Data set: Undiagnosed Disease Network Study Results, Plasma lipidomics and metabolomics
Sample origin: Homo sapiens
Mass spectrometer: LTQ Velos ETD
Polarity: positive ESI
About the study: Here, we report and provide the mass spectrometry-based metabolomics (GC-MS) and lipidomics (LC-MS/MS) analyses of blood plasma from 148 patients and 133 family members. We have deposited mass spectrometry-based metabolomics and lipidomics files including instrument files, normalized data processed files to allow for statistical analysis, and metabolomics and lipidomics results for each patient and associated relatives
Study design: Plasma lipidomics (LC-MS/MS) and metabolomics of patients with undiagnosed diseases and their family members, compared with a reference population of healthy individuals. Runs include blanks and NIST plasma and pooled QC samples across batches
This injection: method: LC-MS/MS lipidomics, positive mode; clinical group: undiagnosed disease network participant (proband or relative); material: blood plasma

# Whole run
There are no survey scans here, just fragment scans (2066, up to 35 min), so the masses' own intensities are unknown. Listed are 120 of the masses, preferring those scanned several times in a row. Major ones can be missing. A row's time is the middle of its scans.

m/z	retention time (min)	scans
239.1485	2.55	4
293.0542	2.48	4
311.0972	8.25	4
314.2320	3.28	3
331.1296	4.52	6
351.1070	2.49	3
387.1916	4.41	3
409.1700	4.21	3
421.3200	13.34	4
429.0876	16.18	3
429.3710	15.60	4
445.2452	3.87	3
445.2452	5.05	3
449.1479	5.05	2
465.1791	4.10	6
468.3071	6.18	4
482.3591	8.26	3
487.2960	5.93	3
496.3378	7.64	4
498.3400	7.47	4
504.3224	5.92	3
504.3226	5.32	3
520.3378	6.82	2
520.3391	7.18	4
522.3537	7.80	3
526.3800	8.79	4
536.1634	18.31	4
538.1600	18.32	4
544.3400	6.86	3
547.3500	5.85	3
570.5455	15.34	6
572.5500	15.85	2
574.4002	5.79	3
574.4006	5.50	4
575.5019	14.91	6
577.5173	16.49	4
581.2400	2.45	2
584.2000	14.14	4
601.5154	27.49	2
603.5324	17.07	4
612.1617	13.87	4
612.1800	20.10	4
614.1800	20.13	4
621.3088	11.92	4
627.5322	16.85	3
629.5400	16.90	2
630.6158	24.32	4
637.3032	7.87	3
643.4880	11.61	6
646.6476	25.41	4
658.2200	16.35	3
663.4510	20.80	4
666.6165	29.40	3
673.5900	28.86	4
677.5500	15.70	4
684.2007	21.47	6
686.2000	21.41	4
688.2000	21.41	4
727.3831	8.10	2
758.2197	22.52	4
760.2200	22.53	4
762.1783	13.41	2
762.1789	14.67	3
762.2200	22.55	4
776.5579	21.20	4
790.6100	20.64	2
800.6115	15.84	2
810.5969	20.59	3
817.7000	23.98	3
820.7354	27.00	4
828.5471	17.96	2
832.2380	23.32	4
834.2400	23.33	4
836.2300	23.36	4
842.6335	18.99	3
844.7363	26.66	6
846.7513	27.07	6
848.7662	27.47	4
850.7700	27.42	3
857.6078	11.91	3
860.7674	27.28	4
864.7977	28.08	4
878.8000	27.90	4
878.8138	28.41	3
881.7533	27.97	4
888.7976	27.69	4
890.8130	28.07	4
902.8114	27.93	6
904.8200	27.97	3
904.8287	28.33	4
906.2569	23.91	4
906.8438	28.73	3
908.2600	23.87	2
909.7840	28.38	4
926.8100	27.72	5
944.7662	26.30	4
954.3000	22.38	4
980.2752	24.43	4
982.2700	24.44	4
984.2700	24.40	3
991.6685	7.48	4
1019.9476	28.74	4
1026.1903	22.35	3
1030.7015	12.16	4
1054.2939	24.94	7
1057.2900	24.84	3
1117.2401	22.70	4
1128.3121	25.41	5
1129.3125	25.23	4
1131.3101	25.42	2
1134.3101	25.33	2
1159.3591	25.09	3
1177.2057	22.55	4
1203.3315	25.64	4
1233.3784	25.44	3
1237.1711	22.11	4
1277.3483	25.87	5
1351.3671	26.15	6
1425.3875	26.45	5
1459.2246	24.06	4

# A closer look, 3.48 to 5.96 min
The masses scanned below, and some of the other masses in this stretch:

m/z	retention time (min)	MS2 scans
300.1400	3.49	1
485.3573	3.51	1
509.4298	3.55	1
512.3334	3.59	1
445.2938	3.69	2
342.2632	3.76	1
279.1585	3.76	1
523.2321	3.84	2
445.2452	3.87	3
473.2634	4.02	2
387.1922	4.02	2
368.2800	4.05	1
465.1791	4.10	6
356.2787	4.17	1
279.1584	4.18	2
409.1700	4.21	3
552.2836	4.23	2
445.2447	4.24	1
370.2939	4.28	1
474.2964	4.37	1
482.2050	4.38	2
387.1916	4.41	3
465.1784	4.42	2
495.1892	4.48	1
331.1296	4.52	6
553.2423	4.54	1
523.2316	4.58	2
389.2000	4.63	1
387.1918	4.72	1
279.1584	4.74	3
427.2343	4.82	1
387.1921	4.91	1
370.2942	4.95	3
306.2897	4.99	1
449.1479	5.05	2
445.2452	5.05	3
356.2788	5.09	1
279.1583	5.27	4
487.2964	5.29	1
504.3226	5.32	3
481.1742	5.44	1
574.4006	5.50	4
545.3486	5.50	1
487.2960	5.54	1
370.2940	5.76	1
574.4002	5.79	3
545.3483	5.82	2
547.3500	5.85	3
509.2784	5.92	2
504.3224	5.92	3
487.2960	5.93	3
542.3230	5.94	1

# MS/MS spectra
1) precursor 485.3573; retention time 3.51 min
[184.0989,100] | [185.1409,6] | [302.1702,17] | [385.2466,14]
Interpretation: Likely formula C26H48N2O6 ([M+H]+, ion C26H49N2O6+). A better scan would help confirm this. Confidence 0.88.
Possible structures for C26H48N2O6 [M+H]+ (probability):
- CC1(C)CC(OC(=O)CCC(=O)OC2CC(C)(C)N(CCO)C(C)(C)C2)CC(C)(C)N1CCO, p=0.40
- CCON1C(C)(C)CC(OC(=O)CCC(=O)OC2CC(C)(C)N(OCC)C(C)(C)C2)CC1(C)C, p=0.04
- not listed, p=0.56
Peak formulas, by exact mass:
- 184.0989 = C12H12N2+•
- 385.2466 = C20H35NO6+•

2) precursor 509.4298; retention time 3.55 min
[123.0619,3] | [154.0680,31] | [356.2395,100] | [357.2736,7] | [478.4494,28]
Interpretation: Tentative composition C30H57N2O4+. A better scan would help confirm this. Some main peaks are unassigned, so the spectrum may be mixed.

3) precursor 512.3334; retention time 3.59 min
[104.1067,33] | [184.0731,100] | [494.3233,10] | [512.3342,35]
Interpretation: A weak lead: LPC 16:0;O, C24H50NO8P, [M+H]+. Confidence 0.99.
Peak formulas, by exact mass:
- 104.1067 = C5H14NO+
- 184.0731 = C5H15NO4P+
- 494.3233 = C24H49NO7P+
- 512.3342 = C24H51NO8P+ (precursor)

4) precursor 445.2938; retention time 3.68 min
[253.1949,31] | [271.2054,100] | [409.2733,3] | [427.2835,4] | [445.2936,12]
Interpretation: Likely formula C27H40O5 ([M+H]+, ion C27H41O5+). Confidence 0.94.
Peak formulas, by exact mass:
- 253.1949 = C19H25+
- 271.2054 = C19H27O+
- 427.2835 = C27H39O4+
- 445.2936 = C27H41O5+ (precursor)

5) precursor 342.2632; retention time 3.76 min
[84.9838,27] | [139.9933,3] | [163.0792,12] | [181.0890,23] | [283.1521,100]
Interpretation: Tentative composition C19H36NO4+. A better scan would help confirm this. Some main peaks are unassigned, so the spectrum may be mixed.

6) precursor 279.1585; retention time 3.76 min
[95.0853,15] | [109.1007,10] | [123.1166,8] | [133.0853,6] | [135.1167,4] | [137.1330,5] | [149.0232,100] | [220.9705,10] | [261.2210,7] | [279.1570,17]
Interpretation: Likely formula C16H22O4 ([M+H]+, ion C16H23O4+). Confidence 0.95.
Peak formulas, by exact mass:
- 95.0853 = C7H11+
- 109.1007 = C8H13+
- 123.1166 = C9H15+
- 135.1167 = C10H15+
- 137.1330 = C10H17+
- 149.0232 = C8H5O3+
- 279.1570 = C16H23O4+ (precursor)

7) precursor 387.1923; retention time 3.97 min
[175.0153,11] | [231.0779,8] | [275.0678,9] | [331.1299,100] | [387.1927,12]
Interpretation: Mass differences fit C4H8 to 331.1299. Ranked ion formulas (unconfirmed): C19H32O6P+, score 0.21.

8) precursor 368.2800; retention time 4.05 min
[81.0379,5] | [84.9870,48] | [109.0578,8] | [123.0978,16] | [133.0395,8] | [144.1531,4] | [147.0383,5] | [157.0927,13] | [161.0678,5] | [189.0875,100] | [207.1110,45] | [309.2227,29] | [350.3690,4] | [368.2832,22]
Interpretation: Tentative composition C21H38NO4+. A better scan would help confirm this. Some main peaks are unassigned, so the spectrum may be mixed.

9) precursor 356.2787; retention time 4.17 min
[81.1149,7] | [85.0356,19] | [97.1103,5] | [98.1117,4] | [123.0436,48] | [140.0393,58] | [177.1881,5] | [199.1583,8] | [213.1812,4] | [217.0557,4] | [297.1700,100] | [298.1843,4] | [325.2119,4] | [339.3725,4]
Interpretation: Tentative composition C20H38NO4+. A better scan would help confirm this. Some main peaks are unassigned, so the spectrum may be mixed.

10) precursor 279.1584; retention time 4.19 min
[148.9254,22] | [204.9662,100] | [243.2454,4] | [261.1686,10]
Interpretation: Tentative composition C16H23O4+. A better scan would help confirm this. Some main peaks are unassigned, so the spectrum may be mixed.

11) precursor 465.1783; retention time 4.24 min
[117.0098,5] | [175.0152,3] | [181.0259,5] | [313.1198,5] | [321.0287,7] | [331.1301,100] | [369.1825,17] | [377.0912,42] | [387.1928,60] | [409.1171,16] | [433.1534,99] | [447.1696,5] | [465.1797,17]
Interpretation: Mass differences fit CH4O to 433.1534, C4H8 to 409.1171. Ranked ion formulas (unconfirmed): C20H35O8P2+, score 0.61. If right, neutral C20H34O8P2, [M+H]+. If C20H35O8P2+: fragments: 447.1696 C20H33O7P2+, 433.1534 C19H31O7P2+, 409.1171 C16H27O8P2+, 377.0912 C15H23O7P2+, 369.1825 C19H30O5P+, 321.0287 C11H15O7P2+, 313.1198 C15H22O5P+, 181.0259 C5H10O5P+.

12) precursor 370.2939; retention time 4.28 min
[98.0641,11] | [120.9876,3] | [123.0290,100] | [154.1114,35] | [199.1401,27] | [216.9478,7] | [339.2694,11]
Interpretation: Tentative composition C21H40NO4+. A better scan would help confirm this. Some main peaks are unassigned, so the spectrum may be mixed.

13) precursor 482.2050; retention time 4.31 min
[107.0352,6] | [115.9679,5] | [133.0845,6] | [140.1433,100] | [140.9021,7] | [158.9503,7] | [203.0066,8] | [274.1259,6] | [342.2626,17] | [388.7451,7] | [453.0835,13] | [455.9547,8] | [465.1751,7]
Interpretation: Fragments with one fitting formula: 140.1433 C9H18N+, 107.0352 C4H3N4+.

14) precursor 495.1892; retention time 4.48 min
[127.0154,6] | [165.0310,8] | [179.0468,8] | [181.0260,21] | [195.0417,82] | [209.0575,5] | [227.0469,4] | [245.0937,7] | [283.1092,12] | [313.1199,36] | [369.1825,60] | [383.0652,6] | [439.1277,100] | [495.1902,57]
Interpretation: Mass differences fit C4H8 to 439.1277. Ranked ion formulas (unconfirmed): C21H37O9P2+, score 0.61. If right, neutral C21H36O9P2, [M+H]+. If C21H37O9P2+: assigned ions: 439.1277 C17H29O9P2+, 383.0652 C13H21O9P2+, 369.1825 C19H30O5P+, 313.1199 C15H22O5P+, 283.1092 C14H20O4P+, 245.0937 C11H18O4P+, 209.0575 C7H14O5P+, 195.0417 C6H12O5P+, 181.0260 C5H10O5P+, 179.0468 C6H12O4P+, 165.0310 C5H10O4P+, 127.0154 C2H8O4P+.

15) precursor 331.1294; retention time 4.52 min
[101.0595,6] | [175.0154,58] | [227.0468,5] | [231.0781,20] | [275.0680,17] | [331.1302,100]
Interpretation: Tentative composition C15H24O6P+. Confidence 0.50.
Possible structures for C15H23O6P [M+H]+ (probability):
- CCCCOP(=O)(OCC1(CO)COC1)Oc1ccccc1 (in silico), p=0.15
- not listed, p=0.85
Peak formulas, by exact mass:
- 101.0595 = C5H9O2+
- 175.0154 = C6H8O4P+
- 227.0468 = C10H12O4P+
- 231.0781 = C10H16O4P+
- 275.0680 = C11H16O6P+
- 331.1302 = C15H24O6P+ (precursor)

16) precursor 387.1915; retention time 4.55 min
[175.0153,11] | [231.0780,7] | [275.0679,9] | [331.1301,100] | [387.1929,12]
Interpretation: Mass differences fit C4H8 to 331.1301. Ranked ion formulas (unconfirmed): C19H32O6P+, score 0.55; C24H28NaO3+, score 0.09. If right, neutral C19H31O6P, [M+H]+. If C19H32O6P+: fragment formulas: 331.1301 C15H24O6P+, 275.0679 C11H16O6P+, 231.0780 C10H16O4P+, 175.0153 C6H8O4P+.

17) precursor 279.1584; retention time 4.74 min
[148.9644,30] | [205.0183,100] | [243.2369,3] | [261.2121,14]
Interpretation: Ion formula C16H23O4+; adduct and structure open. A better scan would help confirm this. Some main peaks are unassigned, so the spectrum may be mixed.

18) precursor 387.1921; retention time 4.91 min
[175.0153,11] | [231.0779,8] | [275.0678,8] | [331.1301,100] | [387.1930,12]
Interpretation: Mass differences fit C4H8 to 331.1301. Ranked ion formulas (unconfirmed): C19H32O6P+, score 0.38.

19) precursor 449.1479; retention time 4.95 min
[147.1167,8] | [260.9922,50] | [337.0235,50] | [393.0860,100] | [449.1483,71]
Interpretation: Mass differences fit C4H8 to 393.0860. Fragments with one fitting formula: 147.1167 C11H15+. Ranked ion formulas (unconfirmed): C19H31O8P2+, score 0.18.

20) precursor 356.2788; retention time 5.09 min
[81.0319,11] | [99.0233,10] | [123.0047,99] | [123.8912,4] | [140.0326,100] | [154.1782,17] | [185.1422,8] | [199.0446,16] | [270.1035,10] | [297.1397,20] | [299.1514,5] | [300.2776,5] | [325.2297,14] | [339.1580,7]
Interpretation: Tentative composition C20H38NO4+. A better scan would help confirm this. Some main peaks are unassigned, so the spectrum may be mixed.

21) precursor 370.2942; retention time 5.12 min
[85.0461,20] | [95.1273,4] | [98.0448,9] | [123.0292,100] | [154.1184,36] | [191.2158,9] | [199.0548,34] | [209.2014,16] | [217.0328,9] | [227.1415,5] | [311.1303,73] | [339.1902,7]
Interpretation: Tentative composition C21H40NO4+. A better scan would help confirm this. Some main peaks are unassigned, so the spectrum may be mixed.

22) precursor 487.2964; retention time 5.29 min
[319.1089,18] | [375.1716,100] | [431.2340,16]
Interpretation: Tentatively CC(C)(C)c1cc2c(c(C(C)(C)C)c1)OP(=O)(O)Oc1c(cc(C(C)(C)C)cc1C(C)(C)C)C2 (C29H43O4P, [M+H]+). Confidence 0.54.
Possible structures for C29H43O4P [M+H]+ (probability):
- CC(C)(C)c1cc2c(c(C(C)(C)C)c1)OP(=O)(O)Oc1c(cc(C(C)(C)C)cc1C(C)(C)C)C2, p=0.54
- CC(C)(C)c1ccc2c(C(C)(C)C)c1Cc1c(C(C)(C)C)ccc(c1C(C)(C)C)OP(=O)(O)O2, p=0.04
- COP1(=O)Oc2c(cc(C(C)(C)C)cc2C(C)(C)C)-c2cc(C(C)(C)C)cc(C(C)(C)C)c2O1, p=0.04
- CC(C)(C)c1cc2c(c(C(C)(C)C)c1)Cc1c(cc(C(C)(C)C)cc1C(C)(C)C)OP(=O)(O)O2, p=0.04
- not listed, p=0.34
Peak formulas, by exact mass:
- 319.1089 = C17H20O4P+
- 375.1716 = C21H28O4P+
- 431.2340 = C25H36O4P+

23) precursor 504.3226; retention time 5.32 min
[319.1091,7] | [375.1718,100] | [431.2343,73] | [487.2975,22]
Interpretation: Appears at about the same time as scan 22, and together they fit one molecule, C29H43O4P, as [M+H]+ there and [M+NH4]+ here. So this ion is probably C29H47NO4P+.
Possible structures for C29H43O4P [M+NH4]+ (probability):
- CC(C)(C)c1cc2c(c(C(C)(C)C)c1)OP(=O)(O)Oc1c(cc(C(C)(C)C)cc1C(C)(C)C)C2, p=0.47
- not listed, p=0.53
Peak formulas, by exact mass:
- 319.1091 = C17H20O4P+
- 375.1718 = C21H28O4P+
- 431.2343 = C25H36O4P+
- 487.2975 = C29H44O4P+

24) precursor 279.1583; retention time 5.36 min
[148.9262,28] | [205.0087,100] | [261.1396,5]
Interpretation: Tentative composition C16H23O4+. Some main peaks are unassigned, so the spectrum may be mixed.

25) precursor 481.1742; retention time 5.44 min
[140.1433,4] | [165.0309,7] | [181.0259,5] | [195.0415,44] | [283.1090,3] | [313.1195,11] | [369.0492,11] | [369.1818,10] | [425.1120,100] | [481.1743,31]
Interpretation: Mass differences fit C4H8 to 425.1120. Ranked ion formulas (unconfirmed): C24H30N2NaO5S+, score 0.11.

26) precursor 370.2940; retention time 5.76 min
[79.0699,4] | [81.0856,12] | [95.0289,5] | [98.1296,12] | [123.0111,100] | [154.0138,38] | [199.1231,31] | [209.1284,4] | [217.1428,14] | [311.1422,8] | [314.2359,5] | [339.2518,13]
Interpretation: Mass differences fit CH5N to 339.2518. Fragments with one fitting formula: 154.0138 C6H4NO4+.

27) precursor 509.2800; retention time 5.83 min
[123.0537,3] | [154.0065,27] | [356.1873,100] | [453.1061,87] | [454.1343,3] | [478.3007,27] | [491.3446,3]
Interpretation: Tentative composition C29H43NaO4P+. Another ion of the same compound would help confirm this.

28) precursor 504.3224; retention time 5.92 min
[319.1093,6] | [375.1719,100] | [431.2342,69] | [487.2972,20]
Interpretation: Tentative composition C29H47NO4P+. Confidence 0.59.
Possible structures for C29H43O4P [M+NH4]+ (probability):
- CC(C)(C)c1cc2c(c(C(C)(C)C)c1)OP(=O)(O)Oc1c(cc(C(C)(C)C)cc1C(C)(C)C)C2, p=0.47
- not listed, p=0.53
Peak formulas, by exact mass:
- 319.1093 = C17H20O4P+
- 375.1719 = C21H28O4P+
- 431.2342 = C25H36O4P+
- 487.2972 = C29H44O4P+

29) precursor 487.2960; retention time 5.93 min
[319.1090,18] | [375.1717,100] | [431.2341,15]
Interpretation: Tentatively CC(C)(C)c1cc2c(c(C(C)(C)C)c1)OP(=O)(O)Oc1c(cc(C(C)(C)C)cc1C(C)(C)C)C2 (C29H43O4P, [M+H]+). Confidence 0.54. Likely class: Organic phosphoric acids and derivatives.
Possible structures for C29H43O4P [M+H]+ (probability):
- CC(C)(C)c1cc2c(c(C(C)(C)C)c1)OP(=O)(O)Oc1c(cc(C(C)(C)C)cc1C(C)(C)C)C2, p=0.54
- CC(C)(C)c1ccc2c(C(C)(C)C)c1Cc1c(C(C)(C)C)ccc(c1C(C)(C)C)OP(=O)(O)O2, p=0.04
- COP1(=O)Oc2c(cc(C(C)(C)C)cc2C(C)(C)C)-c2cc(C(C)(C)C)cc(C(C)(C)C)c2O1, p=0.04
- CC(C)(C)c1cc2c(c(C(C)(C)C)c1)Cc1c(cc(C(C)(C)C)cc1C(C)(C)C)OP(=O)(O)O2, p=0.04
- not listed, p=0.34
Peak formulas, by exact mass:
- 319.1090 = C17H20O4P+
- 375.1717 = C21H28O4P+
- 431.2341 = C25H36O4P+

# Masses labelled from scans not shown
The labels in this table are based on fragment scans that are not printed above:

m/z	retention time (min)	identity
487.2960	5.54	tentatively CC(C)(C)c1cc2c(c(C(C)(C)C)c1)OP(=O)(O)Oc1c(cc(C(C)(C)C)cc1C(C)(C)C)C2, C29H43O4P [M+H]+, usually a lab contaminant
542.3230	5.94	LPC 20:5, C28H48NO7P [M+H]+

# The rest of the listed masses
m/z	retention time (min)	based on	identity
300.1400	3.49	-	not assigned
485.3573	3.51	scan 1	probably C26H48N2O6 [M+H]+
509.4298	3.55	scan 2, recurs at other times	tentatively C30H57N2O4+ (the spectrum may be mixed) (perhaps background, or a peak's tail)
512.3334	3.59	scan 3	tentatively LPC 16:0;O, C24H50NO8P [M+H]+
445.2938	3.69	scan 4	probably C27H40O5 [M+H]+
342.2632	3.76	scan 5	tentatively C19H36NO4+ (the spectrum may be mixed)
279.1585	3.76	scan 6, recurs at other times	probably C16H22O4 [M+H]+ (perhaps background, or a peak's tail)
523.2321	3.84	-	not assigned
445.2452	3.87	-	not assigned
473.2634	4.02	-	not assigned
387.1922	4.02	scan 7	not assigned
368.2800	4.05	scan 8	tentatively C21H38NO4+ (the spectrum may be mixed)
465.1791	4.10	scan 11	not assigned
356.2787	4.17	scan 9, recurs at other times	tentatively C20H38NO4+ (the spectrum may be mixed) (perhaps background, or a peak's tail)
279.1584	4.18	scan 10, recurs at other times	tentatively C16H23O4+ (the spectrum may be mixed) (perhaps background, or a peak's tail)
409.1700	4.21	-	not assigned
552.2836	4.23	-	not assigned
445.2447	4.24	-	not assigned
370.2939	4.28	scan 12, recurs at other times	tentatively C21H40NO4+ (the spectrum may be mixed) (perhaps background, or a peak's tail)
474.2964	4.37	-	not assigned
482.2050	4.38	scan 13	not assigned
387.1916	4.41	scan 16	not assigned
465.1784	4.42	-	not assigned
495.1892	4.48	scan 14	not assigned
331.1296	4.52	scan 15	tentatively C15H24O6P+
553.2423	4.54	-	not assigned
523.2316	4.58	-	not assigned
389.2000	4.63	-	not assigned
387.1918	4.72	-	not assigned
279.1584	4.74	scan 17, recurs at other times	probably C16H23O4+ (the spectrum may be mixed) (perhaps background, or a peak's tail)
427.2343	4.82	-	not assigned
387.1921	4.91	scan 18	not assigned
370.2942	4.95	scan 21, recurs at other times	tentatively C21H40NO4+ (the spectrum may be mixed) (perhaps background, or a peak's tail)
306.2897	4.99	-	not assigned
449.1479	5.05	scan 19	not assigned
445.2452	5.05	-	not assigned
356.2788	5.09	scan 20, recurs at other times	tentatively C20H38NO4+ (the spectrum may be mixed) (perhaps background, or a peak's tail)
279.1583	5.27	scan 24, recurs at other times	tentatively C16H23O4+ (the spectrum may be mixed) (perhaps background, or a peak's tail)
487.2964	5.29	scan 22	tentatively CC(C)(C)c1cc2c(c(C(C)(C)C)c1)OP(=O)(O)Oc1c(cc(C(C)(C)C)cc1C(C)(C)C)C2, C29H43O4P [M+H]+, usually a lab contaminant
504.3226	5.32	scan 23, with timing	probably [M+NH4]+ of the molecule that gives 487.2964 (C29H43O4P), usually a lab contaminant
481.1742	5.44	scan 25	not assigned
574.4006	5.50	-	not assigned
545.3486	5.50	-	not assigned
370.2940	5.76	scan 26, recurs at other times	not assigned (perhaps background, or a peak's tail)
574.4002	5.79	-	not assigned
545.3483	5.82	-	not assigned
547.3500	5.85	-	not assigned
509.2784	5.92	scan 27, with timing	probably [M+Na]+ of the molecule that gives 487.2960 (C29H43O4P), usually a lab contaminant
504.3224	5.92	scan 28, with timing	probably [M+NH4]+ of the molecule that gives 487.2960 (C29H43O4P), usually a lab contaminant
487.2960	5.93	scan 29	tentatively CC(C)(C)c1cc2c(c(C(C)(C)C)c1)OP(=O)(O)Oc1c(cc(C(C)(C)C)cc1C(C)(C)C)C2, C29H43O4P [M+H]+, usually a lab contaminant

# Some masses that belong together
- At 5.29 min, 2 masses probably come from one molecule, tentatively CC(C)(C)c1cc2c(c(C(C)(C)C)c1)OP(=O)(O)Oc1c(cc(C(C)(C)C)cc1C(C)(C)C)C2 (C29H43O4P), usually a lab contaminant: 487.2964 [M+H]+ and 504.3226 [M+NH4]+.
- At 5.93 min, 3 masses probably come from one molecule, tentatively CC(C)(C)c1cc2c(c(C(C)(C)C)c1)OP(=O)(O)Oc1c(cc(C(C)(C)C)cc1C(C)(C)C)C2 (C29H43O4P), usually a lab contaminant: 487.2960 [M+H]+, 509.2784 [M+Na]+ and 504.3224 [M+NH4]+.